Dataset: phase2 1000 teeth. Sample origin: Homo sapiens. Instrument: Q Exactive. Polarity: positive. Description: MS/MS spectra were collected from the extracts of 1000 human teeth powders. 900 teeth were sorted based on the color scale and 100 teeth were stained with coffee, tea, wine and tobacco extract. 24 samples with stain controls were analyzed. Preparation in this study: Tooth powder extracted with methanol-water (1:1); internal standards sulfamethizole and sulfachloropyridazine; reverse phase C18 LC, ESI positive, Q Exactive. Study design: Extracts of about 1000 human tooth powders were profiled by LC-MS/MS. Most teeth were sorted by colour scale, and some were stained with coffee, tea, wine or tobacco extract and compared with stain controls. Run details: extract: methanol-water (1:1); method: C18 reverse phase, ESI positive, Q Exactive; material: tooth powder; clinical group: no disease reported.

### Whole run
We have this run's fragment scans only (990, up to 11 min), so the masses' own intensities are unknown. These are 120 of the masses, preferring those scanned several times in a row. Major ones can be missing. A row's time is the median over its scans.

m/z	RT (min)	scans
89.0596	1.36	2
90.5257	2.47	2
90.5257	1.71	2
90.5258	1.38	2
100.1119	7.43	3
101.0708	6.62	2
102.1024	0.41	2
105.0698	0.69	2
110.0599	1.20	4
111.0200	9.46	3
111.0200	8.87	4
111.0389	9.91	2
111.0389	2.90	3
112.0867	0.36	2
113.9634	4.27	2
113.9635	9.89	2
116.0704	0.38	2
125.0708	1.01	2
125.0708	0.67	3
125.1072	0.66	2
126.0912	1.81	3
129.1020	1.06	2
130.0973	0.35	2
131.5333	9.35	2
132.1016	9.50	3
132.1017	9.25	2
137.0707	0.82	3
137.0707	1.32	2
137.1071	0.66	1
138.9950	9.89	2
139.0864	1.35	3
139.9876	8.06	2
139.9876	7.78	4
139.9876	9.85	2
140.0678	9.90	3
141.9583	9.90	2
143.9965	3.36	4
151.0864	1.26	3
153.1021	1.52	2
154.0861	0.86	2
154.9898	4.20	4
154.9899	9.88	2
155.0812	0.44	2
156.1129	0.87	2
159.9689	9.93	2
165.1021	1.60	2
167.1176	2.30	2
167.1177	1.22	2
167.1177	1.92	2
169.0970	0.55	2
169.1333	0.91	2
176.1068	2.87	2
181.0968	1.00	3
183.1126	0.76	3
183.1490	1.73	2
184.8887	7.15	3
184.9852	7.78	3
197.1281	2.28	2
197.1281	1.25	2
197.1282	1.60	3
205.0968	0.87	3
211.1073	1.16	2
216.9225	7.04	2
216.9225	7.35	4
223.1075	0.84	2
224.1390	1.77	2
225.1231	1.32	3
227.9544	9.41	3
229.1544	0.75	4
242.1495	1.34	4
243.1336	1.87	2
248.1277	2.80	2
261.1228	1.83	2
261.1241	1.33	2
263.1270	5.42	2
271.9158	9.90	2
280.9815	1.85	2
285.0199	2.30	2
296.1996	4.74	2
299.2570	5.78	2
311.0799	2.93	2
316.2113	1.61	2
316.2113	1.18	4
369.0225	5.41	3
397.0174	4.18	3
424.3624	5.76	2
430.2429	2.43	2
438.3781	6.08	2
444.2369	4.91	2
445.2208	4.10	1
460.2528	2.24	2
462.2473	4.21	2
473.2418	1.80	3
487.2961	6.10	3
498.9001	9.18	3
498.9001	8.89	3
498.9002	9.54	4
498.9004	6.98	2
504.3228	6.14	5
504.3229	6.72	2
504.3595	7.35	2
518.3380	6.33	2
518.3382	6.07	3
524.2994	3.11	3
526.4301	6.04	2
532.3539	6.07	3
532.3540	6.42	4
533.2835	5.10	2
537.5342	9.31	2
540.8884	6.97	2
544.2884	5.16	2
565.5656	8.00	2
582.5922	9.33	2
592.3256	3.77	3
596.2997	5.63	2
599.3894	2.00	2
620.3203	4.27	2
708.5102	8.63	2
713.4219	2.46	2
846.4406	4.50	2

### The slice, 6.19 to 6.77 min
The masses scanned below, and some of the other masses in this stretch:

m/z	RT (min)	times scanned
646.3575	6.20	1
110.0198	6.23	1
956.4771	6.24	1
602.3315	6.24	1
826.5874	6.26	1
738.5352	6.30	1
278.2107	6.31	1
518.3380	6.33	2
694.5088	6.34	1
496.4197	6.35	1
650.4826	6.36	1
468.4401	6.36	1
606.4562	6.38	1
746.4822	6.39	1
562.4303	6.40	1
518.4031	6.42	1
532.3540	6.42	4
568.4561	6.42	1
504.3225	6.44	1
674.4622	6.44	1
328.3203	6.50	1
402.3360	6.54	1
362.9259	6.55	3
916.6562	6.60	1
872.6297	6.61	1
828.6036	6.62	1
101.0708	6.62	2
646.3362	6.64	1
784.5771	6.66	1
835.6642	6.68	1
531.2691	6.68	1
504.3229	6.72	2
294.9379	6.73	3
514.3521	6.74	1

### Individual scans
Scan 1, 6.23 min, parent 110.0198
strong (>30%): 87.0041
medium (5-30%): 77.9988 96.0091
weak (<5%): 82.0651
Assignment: Reads as inorganic or metal-containing ion.

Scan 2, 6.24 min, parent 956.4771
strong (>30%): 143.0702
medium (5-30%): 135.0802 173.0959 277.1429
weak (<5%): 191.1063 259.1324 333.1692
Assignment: Assigned product ions: 173.0959 C12H13O+, 143.0702 C7H11O3+. Ion C54H70NO14+, likely [M+NH4]+ of C54H66O14; structure open. Likely class: Benzene and substituted derivatives.

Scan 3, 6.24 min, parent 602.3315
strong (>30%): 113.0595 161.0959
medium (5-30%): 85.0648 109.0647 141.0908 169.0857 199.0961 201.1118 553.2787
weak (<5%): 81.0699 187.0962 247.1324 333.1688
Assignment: Tentatively C=C(C)C(=O)OCCOCCOCCOc1ccc(C(C)(C)c2ccc(OCCOCCOC(=O)C(=C)C)cc2)cc1 or a related isomer (C33H44O9, [M+NH4]+). Likely class: Benzene and substituted derivatives.

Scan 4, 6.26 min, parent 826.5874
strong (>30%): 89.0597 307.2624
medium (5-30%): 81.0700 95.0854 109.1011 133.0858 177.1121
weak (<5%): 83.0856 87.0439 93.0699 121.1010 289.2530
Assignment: Ion C42H84NO14+, likely [M+NH4]+ of C42H80O14; structure open.
Candidates for C42H80O14 [M+NH4]+, with the chance of each:
  CCCCCC=CCC=CCCCCCCCC(=O)OCCOCCOCCOCCOCCOCCOCCOCCOCCOCCOCCOCCO (in silico): 0.18
  other: 0.82

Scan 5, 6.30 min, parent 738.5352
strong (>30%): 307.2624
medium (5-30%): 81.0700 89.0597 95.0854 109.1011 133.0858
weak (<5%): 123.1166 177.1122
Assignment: Tentatively CCCCCC=CCC=CCCCCCCCC(=O)OCCOCCOCCOCCOCCOCCOCCOCCOCCOCCO or a related isomer (C38H72O12, [M+NH4]+).

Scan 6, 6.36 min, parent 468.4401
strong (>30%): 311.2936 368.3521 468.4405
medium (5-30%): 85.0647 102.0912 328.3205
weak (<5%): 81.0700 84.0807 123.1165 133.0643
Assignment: Likely CCCCCCCCCCCCCCCCCC(=O)OCCN1C(C)(C)CC(O)CC1(C)C or a close isomer (C29H57NO3, [M+H]+). Likely class: Fatty Acyls.

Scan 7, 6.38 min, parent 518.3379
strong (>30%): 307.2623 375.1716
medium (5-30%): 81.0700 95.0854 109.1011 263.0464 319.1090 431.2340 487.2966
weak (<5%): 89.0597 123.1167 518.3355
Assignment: Losses from the precursor: CH5N to 487.2966. Fragments with one fitting formula: 109.1011 C8H13+, 95.0854 C7H11+, 81.0700 C6H9+. Formula candidates: C30H49NO4P+ 0.28. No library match.

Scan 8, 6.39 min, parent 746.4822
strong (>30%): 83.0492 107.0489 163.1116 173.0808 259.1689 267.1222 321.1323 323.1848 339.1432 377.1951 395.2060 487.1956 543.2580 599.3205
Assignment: Ion C42H68NO10+, likely [M+NH4]+ of C42H64O10; structure open. Likely class: Benzene and substituted derivatives.
Candidates for C42H64O10 [M+NH4]+, with the chance of each:
  CC(C)(C)c1cc(CCC(=O)OCC(CO)(COC(=O)CCO)COC(=O)CCc2cc(C(C)(C)C)c(O)c(C(C)(C)C)c2)cc(C(C)(C)C)c1O (in silico): 0.06
  CC(C)(C)c1cc(CCC(=O)OCC(CO)(COCCC(=O)O)COC(=O)CCc2cc(C(C)(C)C)c(O)c(C(C)(C)C)c2)cc(C(C)(C)C)c1O (in silico): 0.06
  other: 0.88

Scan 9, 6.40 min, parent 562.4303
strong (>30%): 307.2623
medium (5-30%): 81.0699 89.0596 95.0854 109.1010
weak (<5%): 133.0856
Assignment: Fragment formulas: 307.2623 C20H35O2+, 95.0854 C7H11+, 81.0699 C6H9+. Tentatively CCCCCC=CCC=CCCCCCCCC(=O)OCCOCCOCCOCCOCCOCCO or a related isomer (C30H56O8, [M+NH4]+). Likely class: Fatty Acyls.

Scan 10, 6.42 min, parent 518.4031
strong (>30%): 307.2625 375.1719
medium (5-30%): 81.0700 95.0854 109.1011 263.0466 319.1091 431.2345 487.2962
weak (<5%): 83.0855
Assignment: Tentative composition C26H57NNaO7+. Another ion of the same compound would help confirm this. Much of the strong signal is not assigned to this ion.

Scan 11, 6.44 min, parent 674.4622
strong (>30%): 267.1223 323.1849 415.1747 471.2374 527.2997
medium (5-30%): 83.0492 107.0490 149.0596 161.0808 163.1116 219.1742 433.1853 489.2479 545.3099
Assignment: Assigned ions: 323.1849 C18H27O5+, 267.1223 C14H19O5+. Likely CC(C)(C)c1cc(CCC(=O)OCC(CO)(CO)COC(=O)CCc2cc(C(C)(C)C)c(O)c(C(C)(C)C)c2)cc(C(C)(C)C)c1O (C39H60O8, [M+NH4]+). Likely class: Benzene and substituted derivatives.
Candidates for C39H60O8 [M+NH4]+, with the chance of each:
  CC(C)(C)c1cc(CCC(=O)OCC(CO)(CO)COC(=O)CCc2cc(C(C)(C)C)c(O)c(C(C)(C)C)c2)cc(C(C)(C)C)c1O: 0.77
  other: 0.23

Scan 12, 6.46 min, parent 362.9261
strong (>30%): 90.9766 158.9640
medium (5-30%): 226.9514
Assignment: Reads as salt cluster ion.

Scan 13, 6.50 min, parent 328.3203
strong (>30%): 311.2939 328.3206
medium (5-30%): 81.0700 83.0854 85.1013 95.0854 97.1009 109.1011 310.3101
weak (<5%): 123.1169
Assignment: Losses from the precursor: NH3 to 311.2939, H2O to 310.3101. Likely NAE 18:0, CCCCCCCCCCCCCCCCCC(=O)NCCO or a close isomer (C20H41NO2, [M+H]+).

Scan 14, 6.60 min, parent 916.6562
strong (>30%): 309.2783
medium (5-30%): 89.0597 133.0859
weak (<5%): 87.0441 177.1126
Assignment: Assigned ions: 309.2783 C20H37O2+, 177.1126 C8H17O4+, 133.0859 C6H13O3+, 89.0597 C4H9O2+. Likely CCCCCCCCC=CCCCCCCCC(=O)OCCOCCOCCOCCOCCOCCOCCOCCOCCOCCOCCOCCOCCOCCO or a close isomer (C46H90O16, [M+NH4]+).

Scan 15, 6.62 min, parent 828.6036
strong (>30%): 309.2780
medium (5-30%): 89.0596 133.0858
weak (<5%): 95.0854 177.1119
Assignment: Tentatively CCCCCCCCC=CCCCCCCCC(=O)OCCOCCOCCOCCOCCOCCOCCOCCOCCOCCOCCOCCO or a related isomer (C42H82O14, [M+NH4]+).

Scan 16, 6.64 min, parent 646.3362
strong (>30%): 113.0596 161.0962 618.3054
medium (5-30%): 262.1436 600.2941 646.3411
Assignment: Losses from the precursor: C2H4 to 618.3054, C2H6O to 600.2941. Fragments with one fitting formula: 113.0596 C6H9O2+. Formula candidates: C38H48NO8+ 0.44. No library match.

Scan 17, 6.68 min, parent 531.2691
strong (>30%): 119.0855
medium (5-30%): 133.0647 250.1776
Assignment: Fragments with one fitting formula: 119.0855 C9H11+. Formula candidates: C28H39N2O8+ 0.49. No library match.

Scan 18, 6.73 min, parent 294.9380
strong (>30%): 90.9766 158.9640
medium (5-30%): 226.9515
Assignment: Reads as salt cluster ion.

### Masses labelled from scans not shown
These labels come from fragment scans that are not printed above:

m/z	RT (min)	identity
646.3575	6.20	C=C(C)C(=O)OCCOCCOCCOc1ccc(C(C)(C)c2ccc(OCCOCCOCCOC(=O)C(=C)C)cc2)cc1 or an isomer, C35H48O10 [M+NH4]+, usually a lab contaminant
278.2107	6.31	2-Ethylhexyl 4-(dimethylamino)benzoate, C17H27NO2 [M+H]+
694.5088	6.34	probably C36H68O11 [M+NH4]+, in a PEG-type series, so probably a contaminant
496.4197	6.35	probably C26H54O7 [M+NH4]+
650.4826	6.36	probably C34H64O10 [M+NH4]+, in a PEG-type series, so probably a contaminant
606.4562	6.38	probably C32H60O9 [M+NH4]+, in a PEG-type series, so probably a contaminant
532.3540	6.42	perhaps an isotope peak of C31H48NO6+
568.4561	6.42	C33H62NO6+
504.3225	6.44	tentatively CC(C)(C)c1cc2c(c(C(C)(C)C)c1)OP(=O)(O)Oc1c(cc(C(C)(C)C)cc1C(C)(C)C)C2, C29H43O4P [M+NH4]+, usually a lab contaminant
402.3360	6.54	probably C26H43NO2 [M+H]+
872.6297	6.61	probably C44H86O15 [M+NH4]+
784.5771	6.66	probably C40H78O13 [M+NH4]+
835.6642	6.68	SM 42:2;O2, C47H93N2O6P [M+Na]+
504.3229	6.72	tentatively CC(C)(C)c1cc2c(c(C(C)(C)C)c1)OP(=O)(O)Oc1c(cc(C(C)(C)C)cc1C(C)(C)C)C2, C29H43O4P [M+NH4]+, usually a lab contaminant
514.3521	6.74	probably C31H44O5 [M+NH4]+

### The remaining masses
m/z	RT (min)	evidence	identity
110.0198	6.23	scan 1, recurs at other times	probably an inorganic or metal-containing ion (perhaps background, or a peak's tail)
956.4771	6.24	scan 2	probably C54H66O14 [M+NH4]+
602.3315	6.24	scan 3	tentatively C=C(C)C(=O)OCCOCCOCCOc1ccc(C(C)(C)c2ccc(OCCOCCOC(=O)C(=C)C)cc2)cc1 or an isomer, C33H44O9 [M+NH4]+, usually a lab contaminant
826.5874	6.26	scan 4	probably C42H80O14 [M+NH4]+
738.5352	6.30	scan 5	tentatively CCCCCC=CCC=CCCCCCCCC(=O)OCCOCCOCCOCCOCCOCCOCCOCCOCCOCCO or an isomer, C38H72O12 [M+NH4]+, usually a lab contaminant
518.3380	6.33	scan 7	unknown
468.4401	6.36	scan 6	likely CCCCCCCCCCCCCCCCCC(=O)OCCN1C(C)(C)CC(O)CC1(C)C or an isomer, C29H57NO3 [M+H]+, usually a lab contaminant
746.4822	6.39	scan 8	probably C42H64O10 [M+NH4]+
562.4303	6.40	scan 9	tentatively CCCCCC=CCC=CCCCCCCCC(=O)OCCOCCOCCOCCOCCOCCO or an isomer, C30H56O8 [M+NH4]+, usually a lab contaminant
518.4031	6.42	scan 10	tentatively C26H57NNaO7+ (the spectrum may be mixed), in a PEG-type series, so probably a contaminant
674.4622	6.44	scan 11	likely CC(C)(C)c1cc(CCC(=O)OCC(CO)(CO)COC(=O)CCc2cc(C(C)(C)C)c(O)c(C(C)(C)C)c2)cc(C(C)(C)C)c1O, C39H60O8 [M+NH4]+, usually a lab contaminant
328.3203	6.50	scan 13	likely NAE 18:0 or an isomer, C20H41NO2 [M+H]+
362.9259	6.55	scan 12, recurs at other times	probably a salt cluster ion (perhaps background, or a peak's tail)
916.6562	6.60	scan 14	likely CCCCCCCCC=CCCCCCCCC(=O)OCCOCCOCCOCCOCCOCCOCCOCCOCCOCCOCCOCCOCCOCCO or an isomer, C46H90O16 [M+NH4]+, usually a lab contaminant
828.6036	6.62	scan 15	tentatively CCCCCCCCC=CCCCCCCCC(=O)OCCOCCOCCOCCOCCOCCOCCOCCOCCOCCOCCOCCO or an isomer, C42H82O14 [M+NH4]+, usually a lab contaminant
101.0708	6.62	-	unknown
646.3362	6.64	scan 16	unknown
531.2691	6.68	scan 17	unknown
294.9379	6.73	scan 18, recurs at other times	probably a salt cluster ion (perhaps background, or a peak's tail)